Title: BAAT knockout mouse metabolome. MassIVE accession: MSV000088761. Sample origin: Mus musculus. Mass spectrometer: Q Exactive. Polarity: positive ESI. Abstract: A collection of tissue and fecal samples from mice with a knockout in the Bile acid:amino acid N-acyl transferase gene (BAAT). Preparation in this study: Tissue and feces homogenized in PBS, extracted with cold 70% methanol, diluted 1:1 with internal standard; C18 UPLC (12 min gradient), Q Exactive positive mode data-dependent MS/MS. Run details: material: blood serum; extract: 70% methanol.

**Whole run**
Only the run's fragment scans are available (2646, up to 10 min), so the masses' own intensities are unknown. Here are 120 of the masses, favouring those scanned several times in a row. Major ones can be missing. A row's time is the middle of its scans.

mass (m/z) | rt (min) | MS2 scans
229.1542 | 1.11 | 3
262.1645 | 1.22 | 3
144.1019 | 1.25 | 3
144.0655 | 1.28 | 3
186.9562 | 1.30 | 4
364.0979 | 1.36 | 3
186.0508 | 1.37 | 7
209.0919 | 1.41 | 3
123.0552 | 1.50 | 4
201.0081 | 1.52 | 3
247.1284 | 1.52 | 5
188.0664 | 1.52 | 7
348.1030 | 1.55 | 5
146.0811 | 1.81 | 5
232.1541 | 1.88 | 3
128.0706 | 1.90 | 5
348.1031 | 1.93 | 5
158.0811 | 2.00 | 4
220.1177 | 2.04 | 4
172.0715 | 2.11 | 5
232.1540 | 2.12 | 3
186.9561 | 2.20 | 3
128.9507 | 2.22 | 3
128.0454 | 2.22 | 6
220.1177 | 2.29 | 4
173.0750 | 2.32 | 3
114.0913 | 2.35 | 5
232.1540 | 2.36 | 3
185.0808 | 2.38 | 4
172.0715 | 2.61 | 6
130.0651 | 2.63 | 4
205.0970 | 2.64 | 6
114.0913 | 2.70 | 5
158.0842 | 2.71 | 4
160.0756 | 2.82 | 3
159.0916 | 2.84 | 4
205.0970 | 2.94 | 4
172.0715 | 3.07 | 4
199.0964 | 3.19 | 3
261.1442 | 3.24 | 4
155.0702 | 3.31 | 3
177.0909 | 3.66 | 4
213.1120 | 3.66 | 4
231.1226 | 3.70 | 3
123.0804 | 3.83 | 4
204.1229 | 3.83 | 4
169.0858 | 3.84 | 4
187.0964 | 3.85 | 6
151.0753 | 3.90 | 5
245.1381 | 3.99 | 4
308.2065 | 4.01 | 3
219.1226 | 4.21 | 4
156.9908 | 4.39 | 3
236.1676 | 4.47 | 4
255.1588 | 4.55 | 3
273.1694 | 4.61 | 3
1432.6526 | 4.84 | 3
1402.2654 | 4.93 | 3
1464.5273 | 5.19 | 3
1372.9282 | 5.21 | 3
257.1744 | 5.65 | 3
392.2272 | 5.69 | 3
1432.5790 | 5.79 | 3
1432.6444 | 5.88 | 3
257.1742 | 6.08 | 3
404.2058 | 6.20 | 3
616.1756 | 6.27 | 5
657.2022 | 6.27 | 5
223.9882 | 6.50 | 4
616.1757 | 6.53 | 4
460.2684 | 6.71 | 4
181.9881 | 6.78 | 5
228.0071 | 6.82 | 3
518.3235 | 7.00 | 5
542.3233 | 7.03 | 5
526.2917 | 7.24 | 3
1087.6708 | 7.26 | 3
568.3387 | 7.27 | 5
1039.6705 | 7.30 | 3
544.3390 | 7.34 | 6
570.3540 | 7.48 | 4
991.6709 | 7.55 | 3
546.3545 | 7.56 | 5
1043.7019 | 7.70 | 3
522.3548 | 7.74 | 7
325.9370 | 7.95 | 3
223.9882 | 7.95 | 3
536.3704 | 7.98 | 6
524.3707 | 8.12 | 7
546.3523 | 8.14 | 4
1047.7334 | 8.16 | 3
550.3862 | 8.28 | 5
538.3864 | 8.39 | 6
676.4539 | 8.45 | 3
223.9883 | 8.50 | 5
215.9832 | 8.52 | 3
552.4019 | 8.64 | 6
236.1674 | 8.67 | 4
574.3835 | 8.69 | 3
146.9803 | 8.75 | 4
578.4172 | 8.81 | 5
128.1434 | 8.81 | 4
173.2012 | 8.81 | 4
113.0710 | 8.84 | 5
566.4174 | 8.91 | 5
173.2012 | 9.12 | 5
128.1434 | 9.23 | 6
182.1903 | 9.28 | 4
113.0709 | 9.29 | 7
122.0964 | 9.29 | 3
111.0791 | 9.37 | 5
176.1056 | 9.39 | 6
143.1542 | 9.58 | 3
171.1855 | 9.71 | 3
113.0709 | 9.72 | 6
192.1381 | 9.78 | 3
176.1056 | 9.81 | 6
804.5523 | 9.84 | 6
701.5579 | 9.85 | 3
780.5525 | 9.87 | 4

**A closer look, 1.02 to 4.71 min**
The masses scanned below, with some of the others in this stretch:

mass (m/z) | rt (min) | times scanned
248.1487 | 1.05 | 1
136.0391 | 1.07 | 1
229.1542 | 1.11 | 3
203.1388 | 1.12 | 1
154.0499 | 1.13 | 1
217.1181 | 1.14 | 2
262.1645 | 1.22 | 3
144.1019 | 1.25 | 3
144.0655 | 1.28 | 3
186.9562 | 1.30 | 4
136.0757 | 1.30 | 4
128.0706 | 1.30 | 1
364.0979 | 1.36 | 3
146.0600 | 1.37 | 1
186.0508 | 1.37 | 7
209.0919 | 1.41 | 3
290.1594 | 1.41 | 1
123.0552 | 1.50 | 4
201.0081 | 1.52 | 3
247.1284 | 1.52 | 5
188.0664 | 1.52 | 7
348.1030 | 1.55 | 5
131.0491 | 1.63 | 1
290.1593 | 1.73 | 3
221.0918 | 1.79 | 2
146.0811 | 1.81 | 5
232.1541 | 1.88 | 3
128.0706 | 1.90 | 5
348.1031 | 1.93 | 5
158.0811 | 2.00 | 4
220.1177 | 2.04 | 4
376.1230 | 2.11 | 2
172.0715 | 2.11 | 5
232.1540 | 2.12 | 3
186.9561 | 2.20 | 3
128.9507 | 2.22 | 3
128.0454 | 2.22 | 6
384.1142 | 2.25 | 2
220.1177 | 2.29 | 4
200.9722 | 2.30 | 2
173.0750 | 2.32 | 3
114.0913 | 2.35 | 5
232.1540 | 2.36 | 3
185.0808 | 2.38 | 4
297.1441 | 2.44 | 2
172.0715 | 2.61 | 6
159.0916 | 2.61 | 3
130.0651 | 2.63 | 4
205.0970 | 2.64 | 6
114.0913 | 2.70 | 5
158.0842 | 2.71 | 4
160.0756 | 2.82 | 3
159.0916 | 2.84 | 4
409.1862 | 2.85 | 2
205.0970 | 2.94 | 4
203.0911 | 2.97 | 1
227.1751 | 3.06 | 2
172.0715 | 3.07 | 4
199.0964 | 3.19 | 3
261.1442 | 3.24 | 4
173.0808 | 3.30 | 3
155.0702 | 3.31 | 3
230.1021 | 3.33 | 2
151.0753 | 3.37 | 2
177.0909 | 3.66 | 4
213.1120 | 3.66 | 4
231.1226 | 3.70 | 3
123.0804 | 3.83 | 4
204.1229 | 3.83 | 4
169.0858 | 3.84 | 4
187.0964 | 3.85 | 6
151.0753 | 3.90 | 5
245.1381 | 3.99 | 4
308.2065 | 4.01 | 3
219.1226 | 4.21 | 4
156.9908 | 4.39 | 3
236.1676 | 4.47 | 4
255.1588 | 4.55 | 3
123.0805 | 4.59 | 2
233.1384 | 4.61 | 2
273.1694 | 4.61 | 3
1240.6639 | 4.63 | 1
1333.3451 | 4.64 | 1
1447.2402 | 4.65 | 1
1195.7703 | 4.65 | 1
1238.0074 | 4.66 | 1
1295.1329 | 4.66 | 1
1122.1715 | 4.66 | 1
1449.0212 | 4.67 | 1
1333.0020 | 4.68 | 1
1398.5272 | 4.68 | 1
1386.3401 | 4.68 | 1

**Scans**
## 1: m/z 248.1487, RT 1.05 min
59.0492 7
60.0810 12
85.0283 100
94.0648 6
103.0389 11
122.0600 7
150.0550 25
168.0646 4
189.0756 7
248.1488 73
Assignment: CAR 4:0;O, C11H21NO5, [M+H]+; acylcarnitine by its class-specific fragments.
Annotated peaks:
  59.0492 = C3H7O+
  60.0810 = C3H10N+
  85.0283 = C4H5O2+
  94.0648 = C6H8N+
  103.0389 = C4H7O3+
  122.0600 = C7H8NO+
  150.0550 = C8H8NO2+
  189.0756 = C8H13O5+
  248.1488 = C11H22NO5+ precursor

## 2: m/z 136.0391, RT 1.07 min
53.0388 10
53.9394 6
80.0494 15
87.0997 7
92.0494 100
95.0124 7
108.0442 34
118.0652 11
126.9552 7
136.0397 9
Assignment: Ion formula C7H6NO2+; adduct and structure open.
Annotated peaks:
  53.0388 = C4H5+
  80.0494 = C5H6N+
  92.0494 = C6H6N+
  95.0124 = C5H3O2+
  108.0442 = C6H6NO+
  136.0397 = C7H6NO2+ precursor

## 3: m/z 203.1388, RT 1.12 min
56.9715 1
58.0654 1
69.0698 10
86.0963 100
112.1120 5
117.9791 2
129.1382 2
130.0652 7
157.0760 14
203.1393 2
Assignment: C9H19N2O3+; most likely C9H18N2O3 as [M+H]+. No structure assigned. Likely class: Carboxylic acids and derivatives.
Annotated peaks:
  69.0698 = C5H9+
  86.0963 = C5H12N+
  112.1120 = C7H14N+
  203.1393 = C9H19N2O3+ precursor
Possible structures for C9H18N2O3 [M+H]+ (probability):
  Ala-Ile, CCC(C)C(NC(=O)C(C)N)C(=O)O, p=0.15
  Ala-Leu, CC(C)CC(NC(=O)C(C)N)C(=O)O, p=0.04
  not listed, p=0.81

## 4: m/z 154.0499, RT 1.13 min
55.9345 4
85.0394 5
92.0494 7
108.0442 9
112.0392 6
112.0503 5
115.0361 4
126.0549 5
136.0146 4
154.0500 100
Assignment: Ion formula C7H8NO3+; adduct and structure open.
Annotated peaks:
  92.0494 = C6H6N+
  108.0442 = C6H6NO+
  112.0392 = C5H6NO2+
  126.0549 = C6H8NO2+
  136.0146 = C7H4O3+•
  154.0500 = C7H8NO3+ precursor
Possible structures for C7H7NO3 [M+H]+ (probability):
  5-hydroxy-6-methylpyridine-3-carboxylic acid, Cc1ncc(C(=O)O)cc1O, p=0.16
  6,7-dioxo-1-azabicyclo[3.2.0]heptane-5-carbaldehyde, O=CC12CCCN1C(=O)C2=O, p=0.05
  not listed, p=0.79

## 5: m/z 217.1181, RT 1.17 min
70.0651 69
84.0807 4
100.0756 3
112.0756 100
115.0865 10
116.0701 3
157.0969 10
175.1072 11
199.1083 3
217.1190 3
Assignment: [M+H]+ of 2,5-Bis(acetylamino)pentanoic acid (C9H16N2O4); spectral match. CC(=O)NCCCC(NC(C)=O)C(=O)O.
Annotated peaks:
  70.0651 = C4H8N+
  84.0807 = C5H10N+
  112.0756 = C6H10NO+
  115.0865 = C5H11N2O+
  116.0701 = C5H10NO2+
  157.0969 = C7H13N2O2+
  175.1072 = C7H15N2O3+
  199.1083 = C9H15N2O3+
  217.1190 = C9H17N2O4+ precursor

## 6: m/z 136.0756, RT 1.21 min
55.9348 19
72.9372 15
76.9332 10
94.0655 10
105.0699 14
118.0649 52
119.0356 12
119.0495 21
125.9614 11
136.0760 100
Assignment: Ion formula C8H10NO+; adduct and structure open.
Annotated peaks:
  94.0655 = C6H8N+
  118.0649 = C8H8N+
  119.0495 = C8H7O+
  136.0760 = C8H10NO+ precursor

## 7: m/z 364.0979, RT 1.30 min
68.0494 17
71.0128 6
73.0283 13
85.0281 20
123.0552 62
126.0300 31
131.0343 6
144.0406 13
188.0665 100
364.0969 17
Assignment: C12H18N3O10+; most likely C12H17N3O10 as [M+H]+. No structure assigned. Likely class: Organooxygen compounds.
Annotated peaks:
  68.0494 = C4H6N+
  71.0128 = C3H3O2+
  73.0283 = C3H5O2+
  85.0281 = C4H5O2+
  123.0552 = C6H7N2O+
  126.0300 = C4H4N3O2+
  131.0343 = C5H7O4+
  144.0406 = C4H6N3O3+
  188.0665 = C6H10N3O4+
  364.0969 = C12H18N3O10+ precursor
Possible structures for C12H17N3O10 [M+H]+ (probability):
  O=C(O)C1OC(OCCn2c([N+](=O)[O-])cnc2CO)C(O)C(O)C1O, p=0.47
  O=C(O)C1OC(OCc2ncc([N+](=O)[O-])n2CCO)C(O)C(O)C1O (in silico), p=0.07
  not listed, p=0.46

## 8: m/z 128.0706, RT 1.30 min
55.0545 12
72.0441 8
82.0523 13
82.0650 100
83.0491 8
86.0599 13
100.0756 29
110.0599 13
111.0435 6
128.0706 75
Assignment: Ion formula C6H10NO2+; adduct and structure open.
Annotated peaks:
  55.0545 = C4H7+
  72.0441 = C3H6NO+
  82.0650 = C5H8N+
  83.0491 = C5H7O+
  86.0599 = C4H8NO+
  100.0756 = C5H10NO+
  110.0599 = C6H8NO+
  111.0435 = C6H7O2+
  128.0706 = C6H10NO2+ precursor

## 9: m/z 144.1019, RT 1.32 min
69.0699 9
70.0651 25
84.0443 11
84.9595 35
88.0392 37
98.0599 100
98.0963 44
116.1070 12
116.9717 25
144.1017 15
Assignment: Ion formula C7H14NO2+; adduct and structure open.
Annotated peaks:
  69.0699 = C5H9+
  70.0651 = C4H8N+
  84.0443 = C4H6NO+
  88.0392 = C3H6NO2+
  98.0599 = C5H8NO+
  98.0963 = C6H12N+
  116.1070 = C6H14NO+
  144.1017 = C7H14NO2+ precursor

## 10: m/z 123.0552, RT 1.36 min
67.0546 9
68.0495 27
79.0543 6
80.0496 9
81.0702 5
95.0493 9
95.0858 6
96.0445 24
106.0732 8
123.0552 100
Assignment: Ion formula C6H7N2O+; adduct and structure open. Possibly formed in the source.
Annotated peaks:
  67.0546 = C5H7+
  68.0495 = C4H6N+
  80.0496 = C5H6N+
  96.0445 = C5H6NO+
  123.0552 = C6H7N2O+ precursor

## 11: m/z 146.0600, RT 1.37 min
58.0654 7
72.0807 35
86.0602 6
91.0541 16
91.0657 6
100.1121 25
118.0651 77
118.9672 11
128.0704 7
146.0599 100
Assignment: Ion formula C9H8NO+; adduct and structure open. Likely class: Indoles and derivatives. Possibly formed in the source.
Annotated peaks:
  91.0541 = C7H7+
  118.0651 = C8H8N+
  146.0599 = C9H8NO+ precursor

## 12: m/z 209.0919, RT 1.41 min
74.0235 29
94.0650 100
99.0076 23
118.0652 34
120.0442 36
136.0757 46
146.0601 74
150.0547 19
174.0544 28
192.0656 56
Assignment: Neutral formula C10H12N2O3 ([M+H]+); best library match Kynurenine, SMILES c1cccc(N)c1C(=O)CC(N)C(=O)O.
Annotated peaks:
  74.0235 = C2H4NO2+
  94.0650 = C6H8N+ (piece *c1ccccc1N)
  99.0076 = C4H3O3+
  118.0652 = C8H8N+
  120.0442 = C7H6NO+ (piece *C(=O)c1ccccc1N)
  136.0757 = C8H10NO+ (piece *CC(=O)c1ccccc1N)
  146.0601 = C9H8NO+
  150.0547 = C8H8NO2+
  174.0544 = C10H8NO2+
  192.0656 = C10H10NO3+

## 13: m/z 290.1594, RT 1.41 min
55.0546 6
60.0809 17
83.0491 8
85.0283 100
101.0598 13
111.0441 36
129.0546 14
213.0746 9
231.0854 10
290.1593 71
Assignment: C13H23NO6, seen as [M+H]+: CAR 6:1;O2. Compound class: acylcarnitine.
Annotated peaks:
  55.0546 = C4H7+
  60.0809 = C3H10N+
  83.0491 = C5H7O+
  85.0283 = C4H5O2+
  101.0598 = C5H9O2+
  111.0441 = C6H7O2+
  129.0546 = C6H9O3+
  213.0746 = C10H13O5+
  231.0854 = C10H15O6+
  290.1593 = C13H24NO6+ precursor

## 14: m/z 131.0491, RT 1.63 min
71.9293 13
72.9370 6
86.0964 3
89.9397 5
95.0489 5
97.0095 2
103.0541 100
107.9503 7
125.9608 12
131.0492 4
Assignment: Neutral formula C9H8O2 ([M+H-H2O]+); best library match Cinnamic acid, SMILES O=C(O)C=Cc1ccccc1.
Annotated peaks:
  103.0541 = C8H7+
  131.0492 = C9H7O+ precursor

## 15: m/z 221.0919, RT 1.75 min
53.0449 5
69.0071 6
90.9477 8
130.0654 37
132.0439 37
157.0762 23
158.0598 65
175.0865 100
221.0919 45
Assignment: C11H13N2O3+; most likely C11H12N2O3 as [M+H]+. No structure assigned. Likely class: Indoles and derivatives.
Annotated peaks:
  130.0654 = C9H8N+
  132.0439 = C8H6NO+
  157.0762 = C10H9N2+
  158.0598 = C10H8NO+
  175.0865 = C10H11N2O+
  221.0919 = C11H13N2O3+ precursor
Possible structures for C11H12N2O3 [M+H]+ (probability):
  Oxindolylalanine, NC(CC1C(=O)Nc2ccccc21)C(=O)O, p=0.58
  O=C(O)C1CC2c3ccccc3NOC2N1, p=0.04
  2-(3-amino-2-oxo-3,4-dihydro-1H-quinolin-4-yl)acetic acid, NC1C(=O)Nc2ccccc2C1CC(=O)O, p=0.04
  O=C(O)C1CC2(O)c3ccccc3NC2N1, p=0.03
  not listed, p=0.31

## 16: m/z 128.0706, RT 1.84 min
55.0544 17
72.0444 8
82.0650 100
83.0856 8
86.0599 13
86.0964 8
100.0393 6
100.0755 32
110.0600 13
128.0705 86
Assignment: Ion formula C6H10NO2+; adduct and structure open. Likely class: Carboxylic acids and derivatives.
Annotated peaks:
  55.0544 = C4H7+
  72.0444 = C3H6NO+
  82.0650 = C5H8N+
  86.0599 = C4H8NO+
  100.0393 = C4H6NO2+
  100.0755 = C5H10NO+
  110.0600 = C6H8NO+
  128.0705 = C6H10NO2+ precursor

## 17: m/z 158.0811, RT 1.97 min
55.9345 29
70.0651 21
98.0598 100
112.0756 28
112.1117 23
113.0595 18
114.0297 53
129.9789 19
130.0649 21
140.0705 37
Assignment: Ion formula C7H12NO3+; adduct and structure open.
Annotated peaks:
  70.0651 = C4H8N+
  98.0598 = C5H8NO+
  112.0756 = C6H10NO+
  113.0595 = C6H9O2+
  140.0705 = C7H10NO2+

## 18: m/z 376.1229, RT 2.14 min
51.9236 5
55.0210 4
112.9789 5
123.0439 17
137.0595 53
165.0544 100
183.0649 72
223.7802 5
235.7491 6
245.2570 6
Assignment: C15H22NO10+; most likely C15H18O10 as [M+NH4]+. No structure assigned. Likely class: Organooxygen compounds.
Annotated peaks:
  123.0439 = C7H7O2+
  137.0595 = C8H9O2+
  165.0544 = C9H9O3+
  183.0649 = C9H11O4+
Possible structures for C15H18O10 [M+NH4]+ (probability):
  O=C(O)CCc1cc(O)cc(OC2OC(C(=O)O)C(O)C(O)C2O)c1, p=0.08
  O=C(CCc1cc(O)cc(O)c1)OC1OC(C(=O)O)C(O)C(O)C1O (in silico), p=0.03
  not listed, p=0.89

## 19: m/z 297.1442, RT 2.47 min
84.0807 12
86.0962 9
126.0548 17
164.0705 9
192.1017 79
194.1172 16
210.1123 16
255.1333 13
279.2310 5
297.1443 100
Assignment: C14H21N2O5+; most likely C14H20N2O5 as [M+H]+. No structure assigned. Likely class: Carboxylic acids and derivatives.
Annotated peaks:
  84.0807 = C5H10N+
  86.0962 = C5H12N+
  126.0548 = C6H8NO2+
  164.0705 = C9H10NO2+
  192.1017 = C11H14NO2+
  194.1172 = C11H16NO2+
  210.1123 = C11H16NO3+
  255.1333 = C12H19N2O4+
  297.1443 = C14H21N2O5+ precursor
Possible structures for C14H20N2O5 [M+H]+ (probability):
  CC(=O)NC(CCCCn1cc(O)c(=O)cc1C)C(=O)O (in silico), p=0.07
  CC(=O)NC(CCCCn1ccc(=O)c(O)c1C)C(=O)O (in silico), p=0.05
  CC(=O)NC(CCCCNCC(=O)c1ccco1)C(=O)O (in silico), p=0.04
  not listed, p=0.84

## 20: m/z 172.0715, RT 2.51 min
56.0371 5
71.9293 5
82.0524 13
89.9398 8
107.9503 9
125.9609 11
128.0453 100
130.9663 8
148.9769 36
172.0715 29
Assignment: Metronidazole, Cc1ncc([N+](=O)[O-])n1CCO; C6H9N3O3, [M+H]+. No standard was run. Likely class: Azoles.
Annotated peaks:
  128.0453 = C4H6N3O2+
  172.0715 = C6H10N3O3+ precursor
Possible structures for C6H9N3O3 [M+H]+ (probability):
  Metronidazole, Cc1ncc([N+](=O)[O-])n1CCO, p=1.00
  not listed, p=0.00

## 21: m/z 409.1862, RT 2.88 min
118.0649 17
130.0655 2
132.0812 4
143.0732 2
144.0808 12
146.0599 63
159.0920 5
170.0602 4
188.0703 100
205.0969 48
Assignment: Ion formula C22H25N4O4+; adduct and structure open.
Annotated peaks:
  118.0649 = C8H8N+
  132.0812 = C9H10N+
  144.0808 = C10H10N+
  146.0599 = C9H8NO+
  159.0920 = C10H11N2+
  188.0703 = C11H10NO2+
  205.0969 = C11H13N2O2+

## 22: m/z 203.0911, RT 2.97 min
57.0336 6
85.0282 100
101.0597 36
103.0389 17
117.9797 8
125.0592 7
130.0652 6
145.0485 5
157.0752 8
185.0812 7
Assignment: Ion formula C9H15O5+; adduct and structure open.
Annotated peaks:
  57.0336 = C3H5O+
  85.0282 = C4H5O2+
  101.0597 = C5H9O2+
  103.0389 = C4H7O3+
  125.0592 = C7H9O2+
  145.0485 = C6H9O4+
  185.0812 = C9H13O4+

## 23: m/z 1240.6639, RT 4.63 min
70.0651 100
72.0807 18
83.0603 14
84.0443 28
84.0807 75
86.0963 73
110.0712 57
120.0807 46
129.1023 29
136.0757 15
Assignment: Fragments with one fitting formula: 136.0757 C8H10NO+, 129.1023 C6H13N2O+, 120.0807 C8H10N+, 110.0712 C5H8N3+, 86.0963 C5H12N+, 84.0807 C5H10N+, 84.0443 C4H6NO+, 83.0603 C4H7N2+, 72.0807 C4H10N+, 70.0651 C4H8N+. Often a marker: 120.0807 (phenylalanine immonium), 110.0712 (histidine immonium), 86.0963 (leucine or isoleucine immonium); isomers are possible.

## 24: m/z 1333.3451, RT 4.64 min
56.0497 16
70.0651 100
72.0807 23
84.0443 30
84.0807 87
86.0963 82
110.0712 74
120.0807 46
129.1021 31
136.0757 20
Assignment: Fragments with one fitting formula: 136.0757 C8H10NO+, 129.1021 C6H13N2O+, 120.0807 C8H10N+, 110.0712 C5H8N3+, 86.0963 C5H12N+, 84.0807 C5H10N+, 84.0443 C4H6NO+, 72.0807 C4H10N+, 70.0651 C4H8N+, 56.0497 C3H6N+. Often a marker: 136.0757 (tyrosine immonium), 120.0807 (phenylalanine immonium), 110.0712 (histidine immonium); isomers are possible.

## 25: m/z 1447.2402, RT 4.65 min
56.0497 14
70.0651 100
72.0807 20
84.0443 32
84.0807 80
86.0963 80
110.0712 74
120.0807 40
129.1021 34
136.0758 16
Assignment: Fragments with one fitting formula: 136.0758 C8H10NO+, 129.1021 C6H13N2O+, 120.0807 C8H10N+, 110.0712 C5H8N3+, 86.0963 C5H12N+, 84.0807 C5H10N+, 84.0443 C4H6NO+, 72.0807 C4H10N+, 70.0651 C4H8N+, 56.0497 C3H6N+. Often a marker: 136.0758 (tyrosine immonium), 120.0807 (phenylalanine immonium), 110.0712 (histidine immonium); isomers are possible.

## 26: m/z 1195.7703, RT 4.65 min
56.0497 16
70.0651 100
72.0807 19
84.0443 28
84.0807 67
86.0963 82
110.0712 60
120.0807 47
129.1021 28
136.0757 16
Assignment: Fragments with one fitting formula: 136.0757 C8H10NO+, 129.1021 C6H13N2O+, 120.0807 C8H10N+, 110.0712 C5H8N3+, 86.0963 C5H12N+, 84.0807 C5H10N+, 84.0443 C4H6NO+, 72.0807 C4H10N+, 70.0651 C4H8N+, 56.0497 C3H6N+. Often a marker: 136.0757 (tyrosine immonium), 120.0807 (phenylalanine immonium), 110.0712 (histidine immonium); isomers are possible.

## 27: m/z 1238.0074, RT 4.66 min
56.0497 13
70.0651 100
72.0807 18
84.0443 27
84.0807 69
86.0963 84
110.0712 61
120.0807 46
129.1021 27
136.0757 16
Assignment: Fragments with one fitting formula: 136.0757 C8H10NO+, 129.1021 C6H13N2O+, 120.0807 C8H10N+, 110.0712 C5H8N3+, 86.0963 C5H12N+, 84.0807 C5H10N+, 84.0443 C4H6NO+, 72.0807 C4H10N+, 70.0651 C4H8N+, 56.0497 C3H6N+. Often a marker: 136.0757 (tyrosine immonium), 120.0807 (phenylalanine immonium), 110.0712 (histidine immonium); isomers are possible.

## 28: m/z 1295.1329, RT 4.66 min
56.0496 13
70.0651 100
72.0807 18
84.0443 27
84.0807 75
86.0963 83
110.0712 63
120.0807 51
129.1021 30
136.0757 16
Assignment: Fragments with one fitting formula: 136.0757 C8H10NO+, 129.1021 C6H13N2O+, 120.0807 C8H10N+, 110.0712 C5H8N3+, 86.0963 C5H12N+, 84.0807 C5H10N+, 84.0443 C4H6NO+, 72.0807 C4H10N+, 70.0651 C4H8N+, 56.0496 C3H6N+. Often a marker: 136.0757 (tyrosine immonium), 120.0807 (phenylalanine immonium), 110.0712 (histidine immonium); isomers are possible.

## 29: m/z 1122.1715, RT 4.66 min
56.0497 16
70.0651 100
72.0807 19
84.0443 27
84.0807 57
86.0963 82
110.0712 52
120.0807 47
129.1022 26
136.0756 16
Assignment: Fragments with one fitting formula: 136.0756 C8H10NO+, 129.1022 C6H13N2O+, 120.0807 C8H10N+, 110.0712 C5H8N3+, 86.0963 C5H12N+, 84.0807 C5H10N+, 84.0443 C4H6NO+, 72.0807 C4H10N+, 70.0651 C4H8N+, 56.0497 C3H6N+. Often a marker: 136.0756 (tyrosine immonium), 120.0807 (phenylalanine immonium), 110.0712 (histidine immonium); isomers are possible.

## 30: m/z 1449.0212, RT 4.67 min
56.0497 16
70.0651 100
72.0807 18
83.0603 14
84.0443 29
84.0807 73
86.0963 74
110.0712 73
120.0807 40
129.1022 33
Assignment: Fragments with one fitting formula: 129.1022 C6H13N2O+, 120.0807 C8H10N+, 110.0712 C5H8N3+, 86.0963 C5H12N+, 84.0807 C5H10N+, 84.0443 C4H6NO+, 83.0603 C4H7N2+, 72.0807 C4H10N+, 70.0651 C4H8N+, 56.0497 C3H6N+. Often a marker: 120.0807 (phenylalanine immonium), 110.0712 (histidine immonium), 86.0963 (leucine or isoleucine immonium); isomers are possible.

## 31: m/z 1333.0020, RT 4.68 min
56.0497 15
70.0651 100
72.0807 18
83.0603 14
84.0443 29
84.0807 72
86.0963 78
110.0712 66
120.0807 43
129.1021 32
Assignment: Fragments with one fitting formula: 129.1021 C6H13N2O+, 120.0807 C8H10N+, 110.0712 C5H8N3+, 86.0963 C5H12N+, 84.0807 C5H10N+, 84.0443 C4H6NO+, 83.0603 C4H7N2+, 72.0807 C4H10N+, 70.0651 C4H8N+, 56.0497 C3H6N+. Often a marker: 120.0807 (phenylalanine immonium), 110.0712 (histidine immonium), 86.0963 (leucine or isoleucine immonium); isomers are possible.

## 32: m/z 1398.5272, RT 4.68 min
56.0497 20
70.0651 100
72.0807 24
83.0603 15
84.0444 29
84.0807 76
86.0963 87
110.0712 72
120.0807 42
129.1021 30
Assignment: Fragments with one fitting formula: 129.1021 C6H13N2O+, 120.0807 C8H10N+, 110.0712 C5H8N3+, 86.0963 C5H12N+, 84.0807 C5H10N+, 84.0444 C4H6NO+, 83.0603 C4H7N2+, 72.0807 C4H10N+, 70.0651 C4H8N+, 56.0497 C3H6N+. Often a marker: 120.0807 (phenylalanine immonium), 110.0712 (histidine immonium), 86.0963 (leucine or isoleucine immonium); isomers are possible.

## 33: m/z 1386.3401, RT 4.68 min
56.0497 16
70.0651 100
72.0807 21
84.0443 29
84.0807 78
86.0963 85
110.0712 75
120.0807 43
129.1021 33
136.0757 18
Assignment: Fragments with one fitting formula: 136.0757 C8H10NO+, 129.1021 C6H13N2O+, 120.0807 C8H10N+, 110.0712 C5H8N3+, 86.0963 C5H12N+, 84.0807 C5H10N+, 84.0443 C4H6NO+, 72.0807 C4H10N+, 70.0651 C4H8N+, 56.0497 C3H6N+. Often a marker: 136.0757 (tyrosine immonium), 120.0807 (phenylalanine immonium), 110.0712 (histidine immonium); isomers are possible.

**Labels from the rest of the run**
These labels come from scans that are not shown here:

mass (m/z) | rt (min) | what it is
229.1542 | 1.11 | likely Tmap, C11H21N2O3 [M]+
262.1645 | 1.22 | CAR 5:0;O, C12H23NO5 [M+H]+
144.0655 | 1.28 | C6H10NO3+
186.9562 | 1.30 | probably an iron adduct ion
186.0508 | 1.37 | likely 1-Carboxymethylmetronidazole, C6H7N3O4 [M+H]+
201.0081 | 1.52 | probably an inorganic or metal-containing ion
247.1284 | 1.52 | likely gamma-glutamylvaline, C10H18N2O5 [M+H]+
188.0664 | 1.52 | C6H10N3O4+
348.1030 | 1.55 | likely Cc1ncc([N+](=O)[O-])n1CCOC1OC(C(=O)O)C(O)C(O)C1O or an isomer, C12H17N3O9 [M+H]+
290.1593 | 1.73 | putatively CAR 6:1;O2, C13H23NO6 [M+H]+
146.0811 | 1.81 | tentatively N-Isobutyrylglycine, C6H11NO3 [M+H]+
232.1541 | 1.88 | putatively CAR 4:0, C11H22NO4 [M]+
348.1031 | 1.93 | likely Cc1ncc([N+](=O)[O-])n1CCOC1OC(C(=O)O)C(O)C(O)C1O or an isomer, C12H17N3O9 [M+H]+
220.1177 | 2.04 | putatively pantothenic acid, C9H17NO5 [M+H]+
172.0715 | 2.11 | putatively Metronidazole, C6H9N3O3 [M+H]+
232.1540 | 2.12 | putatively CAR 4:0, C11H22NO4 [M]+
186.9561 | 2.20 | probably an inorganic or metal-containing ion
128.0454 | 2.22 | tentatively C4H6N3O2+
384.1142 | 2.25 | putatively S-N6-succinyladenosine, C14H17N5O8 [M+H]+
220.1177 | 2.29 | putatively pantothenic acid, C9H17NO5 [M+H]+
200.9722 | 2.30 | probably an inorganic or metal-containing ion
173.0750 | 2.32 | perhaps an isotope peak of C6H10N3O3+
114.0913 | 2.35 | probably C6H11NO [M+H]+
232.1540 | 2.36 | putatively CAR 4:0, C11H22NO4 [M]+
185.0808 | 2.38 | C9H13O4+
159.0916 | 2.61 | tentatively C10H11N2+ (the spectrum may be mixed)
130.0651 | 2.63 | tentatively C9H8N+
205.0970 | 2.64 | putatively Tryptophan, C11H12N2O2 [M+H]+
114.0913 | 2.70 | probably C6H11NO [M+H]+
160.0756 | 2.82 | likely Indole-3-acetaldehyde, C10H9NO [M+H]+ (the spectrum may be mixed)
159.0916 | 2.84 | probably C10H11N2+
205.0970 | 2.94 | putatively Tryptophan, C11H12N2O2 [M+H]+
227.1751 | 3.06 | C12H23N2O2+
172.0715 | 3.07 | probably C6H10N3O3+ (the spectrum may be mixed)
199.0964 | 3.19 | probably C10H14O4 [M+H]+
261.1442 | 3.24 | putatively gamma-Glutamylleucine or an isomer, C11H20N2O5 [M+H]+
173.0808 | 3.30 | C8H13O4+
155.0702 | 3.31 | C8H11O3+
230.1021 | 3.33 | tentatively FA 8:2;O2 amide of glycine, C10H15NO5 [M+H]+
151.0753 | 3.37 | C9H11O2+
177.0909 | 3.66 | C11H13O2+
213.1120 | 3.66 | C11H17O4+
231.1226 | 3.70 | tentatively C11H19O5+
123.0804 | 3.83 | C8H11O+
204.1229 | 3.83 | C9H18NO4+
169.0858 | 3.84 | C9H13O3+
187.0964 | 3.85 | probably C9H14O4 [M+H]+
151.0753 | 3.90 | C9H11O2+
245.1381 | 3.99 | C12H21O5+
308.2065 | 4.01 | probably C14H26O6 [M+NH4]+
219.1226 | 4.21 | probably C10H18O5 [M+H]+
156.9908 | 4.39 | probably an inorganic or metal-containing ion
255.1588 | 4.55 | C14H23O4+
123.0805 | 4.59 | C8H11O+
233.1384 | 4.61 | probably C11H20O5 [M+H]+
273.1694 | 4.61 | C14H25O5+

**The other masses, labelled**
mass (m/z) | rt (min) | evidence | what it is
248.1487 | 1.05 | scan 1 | CAR 4:0;O, C11H21NO5 [M+H]+
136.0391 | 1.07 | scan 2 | C7H6NO2+
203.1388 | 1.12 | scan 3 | probably C9H18N2O3 [M+H]+
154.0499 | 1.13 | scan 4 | C7H8NO3+
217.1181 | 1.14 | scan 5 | putatively 2,5-Bis(acetylamino)pentanoic acid, C9H16N2O4 [M+H]+
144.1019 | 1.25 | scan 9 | C7H14NO2+
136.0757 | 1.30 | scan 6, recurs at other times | C8H10NO+ (perhaps background, or a peak's tail)
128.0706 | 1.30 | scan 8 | C6H10NO2+
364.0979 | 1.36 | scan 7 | probably C12H17N3O10 [M+H]+
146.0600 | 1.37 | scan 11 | C9H8NO+
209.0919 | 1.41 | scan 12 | putatively Kynurenine, C10H12N2O3 [M+H]+
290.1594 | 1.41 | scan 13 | putatively CAR 6:1;O2, C13H23NO6 [M+H]+
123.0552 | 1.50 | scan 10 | C6H7N2O+
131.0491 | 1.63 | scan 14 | putatively Cinnamic acid, C9H8O2 [M+H-H2O]+
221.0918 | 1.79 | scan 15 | probably C11H12N2O3 [M+H]+
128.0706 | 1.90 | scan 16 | C6H10NO2+
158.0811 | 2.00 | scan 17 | C7H12NO3+
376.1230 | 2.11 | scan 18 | probably C15H18O10 [M+NH4]+
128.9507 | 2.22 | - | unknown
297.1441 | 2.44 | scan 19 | probably C14H20N2O5 [M+H]+
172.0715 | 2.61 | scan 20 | Metronidazole, C6H9N3O3 [M+H]+
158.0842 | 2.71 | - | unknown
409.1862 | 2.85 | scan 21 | C22H25N4O4+
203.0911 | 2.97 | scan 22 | C9H15O5+
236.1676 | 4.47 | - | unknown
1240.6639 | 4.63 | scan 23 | unknown
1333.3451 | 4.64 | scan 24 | unknown
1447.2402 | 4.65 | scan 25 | unknown
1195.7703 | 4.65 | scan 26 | unknown
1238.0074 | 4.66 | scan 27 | unknown
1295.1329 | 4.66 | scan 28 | unknown
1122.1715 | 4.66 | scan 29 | unknown
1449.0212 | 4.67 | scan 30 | unknown
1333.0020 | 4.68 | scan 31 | unknown
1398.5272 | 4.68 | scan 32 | unknown
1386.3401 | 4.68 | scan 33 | unknown